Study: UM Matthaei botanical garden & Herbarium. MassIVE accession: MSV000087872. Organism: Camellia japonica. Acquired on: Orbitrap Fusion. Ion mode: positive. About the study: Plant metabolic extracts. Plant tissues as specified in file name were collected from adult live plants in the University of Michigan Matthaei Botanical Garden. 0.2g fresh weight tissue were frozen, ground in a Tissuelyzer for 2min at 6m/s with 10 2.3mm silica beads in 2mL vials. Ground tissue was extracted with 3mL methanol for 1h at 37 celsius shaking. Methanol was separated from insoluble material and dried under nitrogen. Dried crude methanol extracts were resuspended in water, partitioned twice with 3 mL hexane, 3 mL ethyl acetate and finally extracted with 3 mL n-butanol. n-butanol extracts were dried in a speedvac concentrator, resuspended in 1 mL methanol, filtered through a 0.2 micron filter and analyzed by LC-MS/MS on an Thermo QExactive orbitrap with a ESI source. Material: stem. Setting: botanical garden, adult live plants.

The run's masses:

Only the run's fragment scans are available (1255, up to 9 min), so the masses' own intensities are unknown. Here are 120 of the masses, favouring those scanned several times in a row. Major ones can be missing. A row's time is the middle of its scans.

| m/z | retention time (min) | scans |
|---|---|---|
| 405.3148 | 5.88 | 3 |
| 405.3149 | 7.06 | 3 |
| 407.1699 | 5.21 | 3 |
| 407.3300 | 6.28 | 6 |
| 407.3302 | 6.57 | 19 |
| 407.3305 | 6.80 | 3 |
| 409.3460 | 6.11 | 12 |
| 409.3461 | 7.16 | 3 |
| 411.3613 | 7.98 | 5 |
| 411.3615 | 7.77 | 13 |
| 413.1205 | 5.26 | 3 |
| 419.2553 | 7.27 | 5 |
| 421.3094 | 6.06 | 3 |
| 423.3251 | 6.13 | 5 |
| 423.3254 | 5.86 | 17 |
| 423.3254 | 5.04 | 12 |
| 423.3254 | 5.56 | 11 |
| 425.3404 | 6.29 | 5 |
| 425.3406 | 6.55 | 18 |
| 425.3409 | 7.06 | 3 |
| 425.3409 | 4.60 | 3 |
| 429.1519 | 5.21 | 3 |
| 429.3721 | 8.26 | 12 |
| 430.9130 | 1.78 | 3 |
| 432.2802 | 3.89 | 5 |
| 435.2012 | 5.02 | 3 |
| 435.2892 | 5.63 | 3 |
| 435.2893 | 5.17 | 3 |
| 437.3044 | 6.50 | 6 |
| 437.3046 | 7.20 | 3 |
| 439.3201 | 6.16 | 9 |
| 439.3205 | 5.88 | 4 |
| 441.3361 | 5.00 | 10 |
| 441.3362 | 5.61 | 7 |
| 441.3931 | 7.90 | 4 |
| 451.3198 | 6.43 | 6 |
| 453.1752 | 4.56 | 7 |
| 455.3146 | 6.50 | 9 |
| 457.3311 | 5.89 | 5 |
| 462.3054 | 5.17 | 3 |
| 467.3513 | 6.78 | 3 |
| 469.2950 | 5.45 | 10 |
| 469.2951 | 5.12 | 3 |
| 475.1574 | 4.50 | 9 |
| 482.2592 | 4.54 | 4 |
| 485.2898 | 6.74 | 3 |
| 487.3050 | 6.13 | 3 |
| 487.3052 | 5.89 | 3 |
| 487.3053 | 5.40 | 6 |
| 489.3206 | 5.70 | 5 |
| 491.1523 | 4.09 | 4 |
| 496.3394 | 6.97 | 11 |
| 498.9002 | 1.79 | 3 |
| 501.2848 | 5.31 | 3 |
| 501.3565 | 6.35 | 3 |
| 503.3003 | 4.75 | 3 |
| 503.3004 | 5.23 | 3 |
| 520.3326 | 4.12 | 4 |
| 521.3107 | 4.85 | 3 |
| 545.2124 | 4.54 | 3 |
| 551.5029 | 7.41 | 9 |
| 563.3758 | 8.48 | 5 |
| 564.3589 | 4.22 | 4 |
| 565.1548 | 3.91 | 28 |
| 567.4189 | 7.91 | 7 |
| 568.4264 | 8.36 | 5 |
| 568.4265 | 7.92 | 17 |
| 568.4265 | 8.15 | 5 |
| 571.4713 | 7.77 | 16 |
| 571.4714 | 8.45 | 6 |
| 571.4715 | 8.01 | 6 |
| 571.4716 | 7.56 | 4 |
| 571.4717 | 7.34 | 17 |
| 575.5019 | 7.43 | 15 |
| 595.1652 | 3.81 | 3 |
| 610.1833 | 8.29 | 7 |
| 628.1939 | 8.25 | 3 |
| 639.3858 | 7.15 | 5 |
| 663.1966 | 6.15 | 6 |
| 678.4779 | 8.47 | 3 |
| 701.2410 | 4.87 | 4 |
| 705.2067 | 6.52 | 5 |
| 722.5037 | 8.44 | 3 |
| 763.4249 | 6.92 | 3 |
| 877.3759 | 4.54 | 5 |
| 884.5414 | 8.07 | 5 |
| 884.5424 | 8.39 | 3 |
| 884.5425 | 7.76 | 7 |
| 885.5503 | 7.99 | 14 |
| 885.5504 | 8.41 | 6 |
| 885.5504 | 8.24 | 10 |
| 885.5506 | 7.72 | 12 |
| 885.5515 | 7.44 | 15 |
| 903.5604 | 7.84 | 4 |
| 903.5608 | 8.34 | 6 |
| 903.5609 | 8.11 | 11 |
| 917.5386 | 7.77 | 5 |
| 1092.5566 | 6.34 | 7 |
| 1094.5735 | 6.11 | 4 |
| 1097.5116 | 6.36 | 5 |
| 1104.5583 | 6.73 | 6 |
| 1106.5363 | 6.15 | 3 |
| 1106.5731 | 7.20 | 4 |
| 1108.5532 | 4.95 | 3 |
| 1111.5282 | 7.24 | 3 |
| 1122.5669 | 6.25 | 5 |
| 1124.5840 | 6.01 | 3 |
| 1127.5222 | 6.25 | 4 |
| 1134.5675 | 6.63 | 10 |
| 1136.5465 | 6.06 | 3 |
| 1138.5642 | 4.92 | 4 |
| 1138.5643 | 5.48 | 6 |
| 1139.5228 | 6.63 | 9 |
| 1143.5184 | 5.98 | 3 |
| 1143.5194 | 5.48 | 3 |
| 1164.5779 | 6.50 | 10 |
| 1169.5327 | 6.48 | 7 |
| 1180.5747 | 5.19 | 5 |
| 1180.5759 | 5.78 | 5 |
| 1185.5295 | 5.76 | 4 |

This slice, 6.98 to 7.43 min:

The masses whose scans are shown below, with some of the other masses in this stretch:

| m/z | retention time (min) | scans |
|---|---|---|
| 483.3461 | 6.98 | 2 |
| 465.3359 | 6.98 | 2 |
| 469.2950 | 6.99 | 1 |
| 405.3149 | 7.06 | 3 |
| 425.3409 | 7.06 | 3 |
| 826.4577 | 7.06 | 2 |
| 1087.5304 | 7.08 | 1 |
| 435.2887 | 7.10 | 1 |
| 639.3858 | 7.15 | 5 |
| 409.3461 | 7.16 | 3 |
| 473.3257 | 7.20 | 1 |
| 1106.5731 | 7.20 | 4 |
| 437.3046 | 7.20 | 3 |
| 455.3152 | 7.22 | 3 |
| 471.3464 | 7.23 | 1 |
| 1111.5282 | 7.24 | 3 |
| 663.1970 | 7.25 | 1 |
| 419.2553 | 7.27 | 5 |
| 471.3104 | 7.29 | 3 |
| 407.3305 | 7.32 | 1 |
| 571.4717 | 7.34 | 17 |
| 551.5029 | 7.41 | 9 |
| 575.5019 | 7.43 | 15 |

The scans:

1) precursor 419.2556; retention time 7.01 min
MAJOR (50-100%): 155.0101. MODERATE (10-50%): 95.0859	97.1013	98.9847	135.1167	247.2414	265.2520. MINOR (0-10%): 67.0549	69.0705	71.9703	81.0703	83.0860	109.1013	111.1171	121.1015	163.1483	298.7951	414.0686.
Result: Ion formula C21H40O6P+; adduct and structure open. Likely class: Glycerophospholipids.
Peak assignments: 67.0549: C5H7+ | 69.0705: C5H9+ | 81.0703: C6H9+ | 83.0860: C6H11+ | 95.0859: C7H11+ | 97.1013: C7H13+ | 98.9847: H4O4P+ | 109.1013: C8H13+ | 111.1171: C8H15+ | 121.1015: C9H13+ | 135.1167: C10H15+ | 155.0101: C3H8O5P+ | 163.1483: C12H19+ | 247.2414: C18H31+ | 265.2520: C18H33O+

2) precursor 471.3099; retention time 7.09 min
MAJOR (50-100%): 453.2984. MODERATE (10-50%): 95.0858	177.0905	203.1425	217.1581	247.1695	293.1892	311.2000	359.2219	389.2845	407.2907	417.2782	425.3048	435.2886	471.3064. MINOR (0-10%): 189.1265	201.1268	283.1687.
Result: Ion formula C29H43O5+; adduct and structure open.
Peak assignments: 95.0858: C7H11+ | 177.0905: C11H13O2+ | 201.1268: C14H17O+ | 203.1425: C14H19O+ | 217.1581: C15H21O+ | 247.1695: C16H23O2+ | 283.1687: C19H23O2+ | 293.1892: C21H25O+ | 311.2000: C21H27O2+ | 359.2219: C22H31O4+ | 389.2845: C28H37O+ | 417.2782: C29H37O2+ | 425.3048: C28H41O3+ | 435.2886: C29H39O3+ | 453.2984: C29H41O4+ | 471.3064: C29H43O5+ (precursor)

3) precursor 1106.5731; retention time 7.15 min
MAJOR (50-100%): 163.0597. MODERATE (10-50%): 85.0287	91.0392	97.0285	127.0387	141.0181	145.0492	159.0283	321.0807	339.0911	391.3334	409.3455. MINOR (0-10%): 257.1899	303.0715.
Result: C53H88NO23+; most likely C53H84O23 as [M+NH4]+. No structure assigned. Likely class: Prenol lipids.
Peak assignments: 85.0287: C4H5O2+ | 91.0392: C3H7O3+ | 97.0285: C5H5O2+ | 127.0387: C6H7O3+ | 141.0181: C6H5O4+ | 145.0492: C6H9O4+ | 159.0283: C6H7O5+ | 163.0597: C6H11O5+ | 257.1899: C18H25O+ | 303.0715: C12H15O9+ | 321.0807: C12H17O10+ | 339.0911: C12H19O11+ | 409.3455: C29H45O+
Ranked candidates for C53H84O23 [M+NH4]+: Pseudo-ginsenoside-RI3, CC1(C)CCC2(C(=O)OC3OCC(O)C(O)C3O)CCC3(C)C(=CCC4C5(C)CCC(OC6OC(COC7OC(C(=O)O)C(O)C(O)C7OC7OC(CO)C(O)C(O)C7O)C(O)C(O)C6O)C(C)(C)C5CCC43C)C2C1, p=0.07 | Stipuleanoside r2, CC1(C)CCC2(C(=O)OC3OC(CO)C(O)C(O)C3O)CCC3(C)C(=CCC4C5(C)CCC(OC6OC(C(=O)O)C(OC7OC(CO)C(O)C7O)C(OC7OC(CO)C(O)C(O)C7O)C6O)C(C)(C)C5CCC43C)C2C1, p=0.03 | not listed, p=0.90

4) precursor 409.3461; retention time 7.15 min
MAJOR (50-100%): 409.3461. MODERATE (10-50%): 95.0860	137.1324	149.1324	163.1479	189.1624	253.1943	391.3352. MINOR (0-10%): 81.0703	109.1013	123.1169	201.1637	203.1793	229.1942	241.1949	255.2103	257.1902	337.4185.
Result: Ion formula C29H45O+; adduct and structure open.
Peak assignments: 81.0703: C6H9+ | 95.0860: C7H11+ | 109.1013: C8H13+ | 123.1169: C9H15+ | 137.1324: C10H17+ | 149.1324: C11H17+ | 163.1479: C12H19+ | 201.1637: C15H21+ | 203.1793: C15H23+ | 229.1942: C17H25+ | 241.1949: C18H25+ | 253.1943: C19H25+ | 255.2103: C19H27+ | 257.1902: C18H25O+ | 391.3352: C29H43+ | 409.3461: C29H45O+ (precursor)

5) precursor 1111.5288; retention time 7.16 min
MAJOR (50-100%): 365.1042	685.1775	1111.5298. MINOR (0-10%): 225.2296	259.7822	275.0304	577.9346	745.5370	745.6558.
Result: Comes out with scan 3, and together they fit one molecule, C53H84O23, as [M+NH4]+ there and [M+Na]+ here. So this ion is probably C53H84NaO23+.
Peak assignments: 685.1775: C24H38NaO21+ | 745.5370: C46H74NaO6+ | 1111.5298: C53H84NaO23+ (precursor)
Ranked candidates for C53H84O23 [M+Na]+: Kalopanax-Saponin F, CC1(C)CCC2(C(=O)OC3OC(CO)C(O)C(O)C3O)CCC3(C)C(=CCC4C5(C)CCC(OC6OC(C(=O)O)C(O)C(OC7OC(CO)C(O)C(O)C7O)C6OC6OCC(O)C(O)C6O)C(C)(C)C5CCC43C)C2C1, p=0.08 | Stipuleanoside r2, CC1(C)CCC2(C(=O)OC3OC(CO)C(O)C(O)C3O)CCC3(C)C(=CCC4C5(C)CCC(OC6OC(C(=O)O)C(OC7OC(CO)C(O)C7O)C(OC7OC(CO)C(O)C(O)C7O)C6O)C(C)(C)C5CCC43C)C2C1, p=0.06 | CC1(C)CCC2(C(=O)O)CCC3(C)C(=CCC4C5(C)CCC(OC6OC(CO)C(O)C(OC7OC(CO)C(O)C(O)C7O)C6OC6OC(C(=O)O)C(O)C(O)C6OC6OCC(O)C(O)C6O)C(C)(C)C5CCC43C)C2C1 (in silico), p=0.05 | Araloside C, CC1(C)CCC2(C(=O)OC3OC(CO)C(O)C(O)C3O)CCC3(C)C(=CCC4C5(C)CCC(OC6OC(C(=O)O)C(OC7OCC(O)C(OC8OC(CO)C(O)C(O)C8O)C7O)C(O)C6O)C(C)(C)C5CCC43C)C2C1, p=0.05 | CC1(C)CCC2(C(=O)OC3OC(CO)C(O)C(O)C3O)CCC3(C)C(=CCC4C5(C)CCC(OC6OC(C(=O)O)C(O)C(OC7OCC(O)C(O)C7O)C6OC6OC(CO)C(O)C(O)C6O)C(C)(C)C5CCC43C)C2C1, p=0.03 | not listed, p=0.73

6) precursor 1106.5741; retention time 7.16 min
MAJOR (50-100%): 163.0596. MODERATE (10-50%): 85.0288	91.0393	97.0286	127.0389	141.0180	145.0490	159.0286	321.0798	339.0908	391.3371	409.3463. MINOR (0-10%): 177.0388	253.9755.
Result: C53H88NO23+; most likely C53H84O23 as [M+NH4]+. No structure assigned. Likely class: Prenol lipids.
Peak assignments: 85.0288: C4H5O2+ | 91.0393: C3H7O3+ | 97.0286: C5H5O2+ | 127.0389: C6H7O3+ | 141.0180: C6H5O4+ | 145.0490: C6H9O4+ | 159.0286: C6H7O5+ | 163.0596: C6H11O5+ | 177.0388: C6H9O6+ | 339.0908: C22H13NO3+• | 391.3371: C29H43+ | 409.3463: C29H45O+
Ranked candidates for C53H84O23 [M+NH4]+: Pseudo-ginsenoside-RI3, CC1(C)CCC2(C(=O)OC3OCC(O)C(O)C3O)CCC3(C)C(=CCC4C5(C)CCC(OC6OC(COC7OC(C(=O)O)C(O)C(O)C7OC7OC(CO)C(O)C(O)C7O)C(O)C(O)C6O)C(C)(C)C5CCC43C)C2C1, p=0.07 | Stipuleanoside r2, CC1(C)CCC2(C(=O)OC3OC(CO)C(O)C(O)C3O)CCC3(C)C(=CCC4C5(C)CCC(OC6OC(C(=O)O)C(OC7OC(CO)C(O)C7O)C(OC7OC(CO)C(O)C(O)C7O)C6O)C(C)(C)C5CCC43C)C2C1, p=0.03 | not listed, p=0.90

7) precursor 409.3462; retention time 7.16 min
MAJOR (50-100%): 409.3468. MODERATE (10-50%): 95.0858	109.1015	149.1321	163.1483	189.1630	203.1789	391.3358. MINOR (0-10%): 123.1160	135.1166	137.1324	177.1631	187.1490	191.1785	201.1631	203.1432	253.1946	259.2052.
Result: Ion formula C29H45O+; adduct and structure open.
Peak assignments: 95.0858: C7H11+ | 109.1015: C8H13+ | 123.1160: C9H15+ | 135.1166: C10H15+ | 137.1324: C10H17+ | 149.1321: C11H17+ | 163.1483: C12H19+ | 177.1631: C13H21+ | 187.1490: C14H19+ | 201.1631: C15H21+ | 203.1432: C14H19O+ | 203.1789: C15H23+ | 253.1946: C19H25+ | 259.2052: C18H27O+ | 391.3358: C29H43+ | 409.3468: C29H45O+ (precursor)

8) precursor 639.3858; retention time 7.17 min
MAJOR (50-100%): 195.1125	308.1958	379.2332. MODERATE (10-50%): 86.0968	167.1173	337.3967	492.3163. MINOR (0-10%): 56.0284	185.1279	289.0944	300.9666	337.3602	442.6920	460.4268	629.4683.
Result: Best ion formula, uncertain: C34H51N6O6+. Likely class: Carboxylic acids and derivatives.
Peak assignments: 86.0968: C5H12N+ | 167.1173: C9H15N2O+ | 185.1279: C9H17N2O2+ | 195.1125: C10H15N2O2+ | 289.0944: C13H13N4O4+ | 379.2332: C19H31N4O4+ | 492.3163: C25H42N5O5+

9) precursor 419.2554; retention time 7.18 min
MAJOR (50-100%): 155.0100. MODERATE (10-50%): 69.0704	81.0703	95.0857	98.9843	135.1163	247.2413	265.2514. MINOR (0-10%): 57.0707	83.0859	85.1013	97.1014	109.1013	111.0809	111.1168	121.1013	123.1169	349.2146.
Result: Tentatively CPA(18:1(9Z)/0:0), CCCCCCCCC=CCCCCCCCC(=O)OCC1COP(=O)(O)O1 or a related isomer (C21H39O6P, [M+H]+). Likely class: Glycerophospholipids.
Peak assignments: 57.0707: C4H9+ | 69.0704: C5H9+ | 81.0703: C6H9+ | 83.0859: C6H11+ | 85.1013: C6H13+ | 95.0857: C7H11+ | 97.1014: C7H13+ | 98.9843: H4O4P+ | 109.1013: C8H13+ | 111.0809: C7H11O+ | 111.1168: C8H15+ | 121.1013: C9H13+ | 123.1169: C9H15+ | 135.1163: C10H15+ | 155.0100: C3H8O5P+ | 247.2413: C18H31+ | 349.2146: C17H34O5P+

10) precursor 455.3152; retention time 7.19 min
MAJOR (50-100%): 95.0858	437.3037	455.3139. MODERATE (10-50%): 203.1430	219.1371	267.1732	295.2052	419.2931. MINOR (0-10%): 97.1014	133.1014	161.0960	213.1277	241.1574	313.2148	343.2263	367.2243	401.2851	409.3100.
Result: Ion formula C29H43O4+; adduct and structure open.
Peak assignments: 95.0858: C7H11+ | 97.1014: C7H13+ | 133.1014: C10H13+ | 161.0960: C11H13O+ | 203.1430: C14H19O+ | 213.1277: C15H17O+ | 219.1371: C14H19O2+ | 295.2052: C21H27O+ | 343.2263: C22H31O3+ | 401.2851: C29H37O+ | 409.3100: C28H41O2+ | 419.2931: C29H39O2+ | 437.3037: C29H41O3+ | 455.3139: C29H43O4+ (precursor)

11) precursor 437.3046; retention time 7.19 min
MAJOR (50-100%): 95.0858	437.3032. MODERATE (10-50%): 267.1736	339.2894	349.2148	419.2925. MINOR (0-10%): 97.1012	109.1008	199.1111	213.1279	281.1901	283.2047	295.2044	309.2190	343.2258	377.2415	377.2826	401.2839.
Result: Ion formula C29H41O3+; adduct and structure open.
Peak assignments: 95.0858: C7H11+ | 97.1012: C7H13+ | 109.1008: C8H13+ | 199.1111: C14H15O+ | 213.1279: C15H17O+ | 267.1736: C19H23O+ | 281.1901: C20H25O+ | 283.2047: C20H27O+ | 343.2258: C22H31O3+ | 349.2148: C24H29O2+ | 377.2826: C27H37O+ | 401.2839: C29H37O+ | 437.3032: C29H41O3+ (precursor)

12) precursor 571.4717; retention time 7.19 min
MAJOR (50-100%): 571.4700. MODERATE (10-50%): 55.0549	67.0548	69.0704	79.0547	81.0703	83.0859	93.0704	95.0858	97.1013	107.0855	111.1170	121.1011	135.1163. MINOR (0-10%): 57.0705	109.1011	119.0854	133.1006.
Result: Best ion formula, uncertain: C37H63O4+.
Peak assignments: 55.0549: C4H7+ | 57.0705: C4H9+ | 67.0548: C5H7+ | 69.0704: C5H9+ | 79.0547: C6H7+ | 81.0703: C6H9+ | 83.0859: C6H11+ | 93.0704: C7H9+ | 95.0858: C7H11+ | 97.1013: C7H13+ | 107.0855: C8H11+ | 109.1011: C8H13+ | 111.1170: C8H15+ | 119.0854: C9H11+ | 121.1011: C9H13+ | 133.1006: C10H13+ | 135.1163: C10H15+ | 571.4700: C37H63O4+ (precursor)

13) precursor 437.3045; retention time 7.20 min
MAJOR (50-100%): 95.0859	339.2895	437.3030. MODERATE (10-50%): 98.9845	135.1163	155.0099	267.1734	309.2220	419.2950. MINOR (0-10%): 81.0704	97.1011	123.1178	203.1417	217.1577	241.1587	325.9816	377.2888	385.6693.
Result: Ion formula C29H41O3+; adduct and structure open.
Peak assignments: 81.0704: C6H9+ | 95.0859: C7H11+ | 97.1011: C7H13+ | 123.1178: C9H15+ | 135.1163: C10H15+ | 241.1587: C17H21O+ | 267.1734: C19H23O+ | 309.2220: C22H29O+ | 419.2950: C29H39O2+ | 437.3030: C29H41O3+ (precursor)

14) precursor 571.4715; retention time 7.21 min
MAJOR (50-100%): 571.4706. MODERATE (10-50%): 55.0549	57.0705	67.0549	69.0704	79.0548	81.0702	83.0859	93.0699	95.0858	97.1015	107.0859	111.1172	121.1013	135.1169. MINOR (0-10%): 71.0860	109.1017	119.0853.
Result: Best ion formula, uncertain: C37H63O4+.
Peak assignments: 55.0549: C4H7+ | 57.0705: C4H9+ | 67.0549: C5H7+ | 69.0704: C5H9+ | 71.0860: C5H11+ | 79.0548: C6H7+ | 81.0702: C6H9+ | 83.0859: C6H11+ | 93.0699: C7H9+ | 95.0858: C7H11+ | 97.1015: C7H13+ | 107.0859: C8H11+ | 109.1017: C8H13+ | 111.1172: C8H15+ | 119.0853: C9H11+ | 121.1013: C9H13+ | 135.1169: C10H15+ | 571.4706: C37H63O4+ (precursor)

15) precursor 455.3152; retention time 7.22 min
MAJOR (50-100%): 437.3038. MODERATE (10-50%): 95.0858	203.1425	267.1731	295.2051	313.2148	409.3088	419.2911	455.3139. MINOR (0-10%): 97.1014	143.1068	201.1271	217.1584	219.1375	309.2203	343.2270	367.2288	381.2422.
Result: Ion formula C29H43O4+; adduct and structure open.
Peak assignments: 95.0858: C7H11+ | 97.1014: C7H13+ | 143.1068: C8H15O2+ | 201.1271: C14H17O+ | 203.1425: C14H19O+ | 217.1584: C15H21O+ | 219.1375: C14H19O2+ | 295.2051: C21H27O+ | 309.2203: C22H29O+ | 343.2270: C22H31O3+ | 367.2288: C24H31O3+ | 381.2422: C25H33O3+ | 409.3088: C28H41O2+ | 437.3038: C29H41O3+ | 455.3139: C29H43O4+ (precursor)

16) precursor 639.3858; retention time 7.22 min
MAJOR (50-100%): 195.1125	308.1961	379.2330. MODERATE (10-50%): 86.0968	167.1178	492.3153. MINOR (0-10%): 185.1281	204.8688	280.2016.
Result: Best ion formula, uncertain: C34H51N6O6+. Likely class: Carboxylic acids and derivatives.
Peak assignments: 86.0968: C5H12N+ | 167.1178: C9H15N2O+ | 185.1281: C9H17N2O2+ | 195.1125: C10H15N2O2+ | 280.2016: C15H26N3O2+ | 379.2330: C19H31N4O4+ | 492.3153: C32H38N5+

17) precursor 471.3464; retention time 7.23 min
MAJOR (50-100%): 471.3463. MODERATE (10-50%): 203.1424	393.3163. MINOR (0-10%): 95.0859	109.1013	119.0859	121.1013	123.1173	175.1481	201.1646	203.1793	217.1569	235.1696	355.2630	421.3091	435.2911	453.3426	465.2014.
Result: C30H47O4+; most likely C30H46O4 as [M+H]+. No structure assigned.
Peak assignments: 95.0859: C7H11+ | 109.1013: C8H13+ | 119.0859: C9H11+ | 121.1013: C9H13+ | 123.1173: C9H15+ | 175.1481: C13H19+ | 201.1646: C15H21+ | 203.1424: C14H19O+ | 203.1793: C15H23+ | 235.1696: C15H23O2+ | 355.2630: C24H35O2+ | 393.3163: C28H41O+ | 421.3091: C29H41O2+ | 471.3463: C30H47O4+ (precursor)
Ranked candidates for C30H46O4 [M+H]+: COC(=O)C1CCC2(C)CCC3(C)C(=CC(=O)C4C5(C)CCC(O)C(C)(C)C5CCC43C)C2C1, p=0.20 | COC(=O)C1(C)CCC2(C)CCC3(C)C(=CC(=O)C4C5(C)CCC(O)C(C)C5CCC43C)C2C1, p=0.16 | COC(=O)C12CCC3(C)C(CCC4C5(C)CCC(O)C(C)C5CCC43C)C1=C(C(C)C)C(=O)C2, p=0.15 | COC(=O)C12CCC3C(C(=O)C=C4C3(C)CCC3C4(C)CCC(O)C3(C)C)C1CC(C)(C)CC2, p=0.11 | enoxolone, CC1(C(=O)O)CCC2(C)CCC3(C)C(=CC(=O)C4C5(C)CCC(O)C(C)(C)C5CCC43C)C2C1, p=0.07 | not listed, p=0.31

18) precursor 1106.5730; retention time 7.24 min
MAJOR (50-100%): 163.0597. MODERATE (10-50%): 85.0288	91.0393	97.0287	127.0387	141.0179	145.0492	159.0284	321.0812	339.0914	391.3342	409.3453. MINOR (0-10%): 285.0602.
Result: C53H88NO23+; most likely C53H84O23 as [M+NH4]+. No structure assigned. Likely class: Prenol lipids.
Peak assignments: 85.0288: C4H5O2+ | 91.0393: C3H7O3+ | 97.0287: C5H5O2+ | 127.0387: C6H7O3+ | 141.0179: C6H5O4+ | 145.0492: C6H9O4+ | 159.0284: C6H7O5+ | 163.0597: C6H11O5+ | 285.0602: C12H13O8+ | 321.0812: C12H17O10+ | 339.0914: C12H19O11+ | 409.3453: C29H45O+
Ranked candidates for C53H84O23 [M+NH4]+: Pseudo-ginsenoside-RI3, CC1(C)CCC2(C(=O)OC3OCC(O)C(O)C3O)CCC3(C)C(=CCC4C5(C)CCC(OC6OC(COC7OC(C(=O)O)C(O)C(O)C7OC7OC(CO)C(O)C(O)C7O)C(O)C(O)C6O)C(C)(C)C5CCC43C)C2C1, p=0.07 | Stipuleanoside r2, CC1(C)CCC2(C(=O)OC3OC(CO)C(O)C(O)C3O)CCC3(C)C(=CCC4C5(C)CCC(OC6OC(C(=O)O)C(OC7OC(CO)C(O)C7O)C(OC7OC(CO)C(O)C(O)C7O)C6O)C(C)(C)C5CCC43C)C2C1, p=0.03 | not listed, p=0.90

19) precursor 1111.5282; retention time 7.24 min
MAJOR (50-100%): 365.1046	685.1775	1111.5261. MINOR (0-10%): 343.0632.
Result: Appears at about the same time as scan 3, and together they fit one molecule, C53H84O23, as [M+NH4]+ there and [M+Na]+ here. The ion is then C53H84NaO23+.
Peak assignments: 343.0632: C12H16NaO10+ | 365.1046: C12H22NaO11+ | 685.1775: C24H38NaO21+ | 1111.5261: C53H84NaO23+ (precursor)
Ranked candidates for C53H84O23 [M+Na]+: Kalopanax-Saponin F, CC1(C)CCC2(C(=O)OC3OC(CO)C(O)C(O)C3O)CCC3(C)C(=CCC4C5(C)CCC(OC6OC(C(=O)O)C(O)C(OC7OC(CO)C(O)C(O)C7O)C6OC6OCC(O)C(O)C6O)C(C)(C)C5CCC43C)C2C1, p=0.06 | Stipuleanoside r2, CC1(C)CCC2(C(=O)OC3OC(CO)C(O)C(O)C3O)CCC3(C)C(=CCC4C5(C)CCC(OC6OC(C(=O)O)C(OC7OC(CO)C(O)C7O)C(OC7OC(CO)C(O)C(O)C7O)C6O)C(C)(C)C5CCC43C)C2C1, p=0.05 | CC1(C)CCC2(C(=O)OC3OC(CO)C(O)C(O)C3O)CCC3(C)C(=CCC4C5(C)CCC(OC6OC(C(=O)O)C(O)C(OC7OCC(O)C(O)C7O)C6OC6OC(CO)C(O)C(O)C6O)C(C)(C)C5CCC43C)C2C1, p=0.04 | not listed, p=0.85

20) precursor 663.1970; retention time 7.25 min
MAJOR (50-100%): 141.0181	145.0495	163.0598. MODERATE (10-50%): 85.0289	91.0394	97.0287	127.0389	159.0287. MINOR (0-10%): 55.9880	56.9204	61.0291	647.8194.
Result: Ion formula C24H39O21+; adduct and structure open. Likely class: Organooxygen compounds.
Peak assignments: 61.0291: C2H5O2+ | 85.0289: C4H5O2+ | 91.0394: C3H7O3+ | 97.0287: C5H5O2+ | 127.0389: C6H7O3+ | 141.0181: C6H5O4+ | 145.0495: C6H9O4+ | 159.0287: C6H7O5+ | 163.0598: C6H11O5+

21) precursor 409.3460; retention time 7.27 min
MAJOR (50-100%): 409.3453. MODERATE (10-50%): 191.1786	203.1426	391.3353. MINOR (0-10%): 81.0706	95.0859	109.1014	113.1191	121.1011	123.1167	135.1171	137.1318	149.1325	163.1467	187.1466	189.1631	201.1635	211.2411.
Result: Ion formula C29H45O+; adduct and structure open.
Peak assignments: 81.0706: C6H9+ | 95.0859: C7H11+ | 109.1014: C8H13+ | 121.1011: C9H13+ | 123.1167: C9H15+ | 135.1171: C10H15+ | 137.1318: C10H17+ | 149.1325: C11H17+ | 189.1631: C14H21+ | 201.1635: C15H21+ | 203.1426: C14H19O+ | 391.3353: C29H43+ | 409.3453: C29H45O+ (precursor)

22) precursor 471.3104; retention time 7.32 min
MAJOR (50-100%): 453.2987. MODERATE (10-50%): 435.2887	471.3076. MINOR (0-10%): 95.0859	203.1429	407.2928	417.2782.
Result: Ion formula C29H43O5+; adduct and structure open.
Peak assignments: 95.0859: C7H11+ | 203.1429: C14H19O+ | 407.2928: C28H39O2+ | 417.2782: C29H37O2+ | 435.2887: C29H39O3+ | 453.2987: C29H41O4+ | 471.3076: C29H43O5+ (precursor)

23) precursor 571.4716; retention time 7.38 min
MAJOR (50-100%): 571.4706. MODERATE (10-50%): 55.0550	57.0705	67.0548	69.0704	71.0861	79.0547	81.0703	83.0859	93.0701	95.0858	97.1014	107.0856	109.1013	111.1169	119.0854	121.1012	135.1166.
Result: Ion formula C37H63O4+; adduct and structure open.
Peak assignments: 55.0550: C4H7+ | 57.0705: C4H9+ | 67.0548: C5H7+ | 69.0704: C5H9+ | 71.0861: C5H11+ | 79.0547: C6H7+ | 81.0703: C6H9+ | 83.0859: C6H11+ | 93.0701: C7H9+ | 95.0858: C7H11+ | 97.1014: C7H13+ | 107.0856: C8H11+ | 109.1013: C8H13+ | 111.1169: C8H15+ | 119.0854: C9H11+ | 121.1012: C9H13+ | 135.1166: C10H15+ | 571.4706: C37H63O4+ (precursor)

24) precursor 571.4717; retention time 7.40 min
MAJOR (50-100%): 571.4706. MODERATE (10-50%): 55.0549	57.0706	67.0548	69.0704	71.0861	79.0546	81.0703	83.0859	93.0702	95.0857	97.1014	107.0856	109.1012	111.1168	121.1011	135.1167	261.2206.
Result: Ion formula C37H63O4+; adduct and structure open. Likely class: Glycerolipids.
Peak assignments: 55.0549: C4H7+ | 57.0706: C4H9+ | 67.0548: C5H7+ | 69.0704: C5H9+ | 71.0861: C5H11+ | 79.0546: C6H7+ | 81.0703: C6H9+ | 83.0859: C6H11+ | 93.0702: C7H9+ | 95.0857: C7H11+ | 97.1014: C7H13+ | 107.0856: C8H11+ | 109.1012: C8H13+ | 111.1168: C8H15+ | 121.1011: C9H13+ | 135.1167: C10H15+ | 261.2206: C18H29O+ | 571.4706: C37H63O4+ (precursor)

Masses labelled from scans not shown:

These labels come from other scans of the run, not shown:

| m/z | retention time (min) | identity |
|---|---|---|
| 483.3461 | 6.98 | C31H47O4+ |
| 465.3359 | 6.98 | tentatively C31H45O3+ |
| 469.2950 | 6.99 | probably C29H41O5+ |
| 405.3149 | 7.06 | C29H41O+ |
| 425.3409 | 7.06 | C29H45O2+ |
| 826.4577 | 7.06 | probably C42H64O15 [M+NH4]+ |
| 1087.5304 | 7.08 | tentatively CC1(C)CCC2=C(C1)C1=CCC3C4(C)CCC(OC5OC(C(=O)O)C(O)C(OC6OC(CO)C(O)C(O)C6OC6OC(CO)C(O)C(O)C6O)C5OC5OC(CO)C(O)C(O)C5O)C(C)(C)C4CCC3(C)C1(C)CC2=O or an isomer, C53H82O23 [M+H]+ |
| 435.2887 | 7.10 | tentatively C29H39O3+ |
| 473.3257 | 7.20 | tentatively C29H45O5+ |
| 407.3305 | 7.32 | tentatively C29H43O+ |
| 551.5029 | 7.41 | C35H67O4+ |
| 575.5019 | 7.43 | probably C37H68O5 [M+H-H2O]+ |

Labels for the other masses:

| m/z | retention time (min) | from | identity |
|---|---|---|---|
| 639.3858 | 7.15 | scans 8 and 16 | tentatively C34H51N6O6+ |
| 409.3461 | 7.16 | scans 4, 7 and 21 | C29H45O+ |
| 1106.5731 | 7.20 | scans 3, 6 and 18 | probably C53H84O23 [M+NH4]+ |
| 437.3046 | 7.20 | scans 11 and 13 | C29H41O3+ |
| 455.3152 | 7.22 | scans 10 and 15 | C29H43O4+ |
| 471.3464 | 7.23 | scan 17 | probably C30H46O4 [M+H]+ |
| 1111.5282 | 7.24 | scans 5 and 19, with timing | probably [M+Na]+ of the molecule that gives 1106.5731 (C53H84O23) |
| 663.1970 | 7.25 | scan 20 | C24H39O21+ |
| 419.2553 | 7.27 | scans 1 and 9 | tentatively CPA(18:1(9Z)/0:0) or an isomer, C21H39O6P [M+H]+ |
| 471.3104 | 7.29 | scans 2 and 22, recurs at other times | C29H43O5+ (perhaps background, or a peak's tail) |
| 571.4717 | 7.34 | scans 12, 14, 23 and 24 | tentatively C37H63O4+ |

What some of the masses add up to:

- At 7.20 min, 2 masses probably come from one molecule, C53H84O23: 1106.5731 [M+NH4]+ and 1111.5282 [M+Na]+.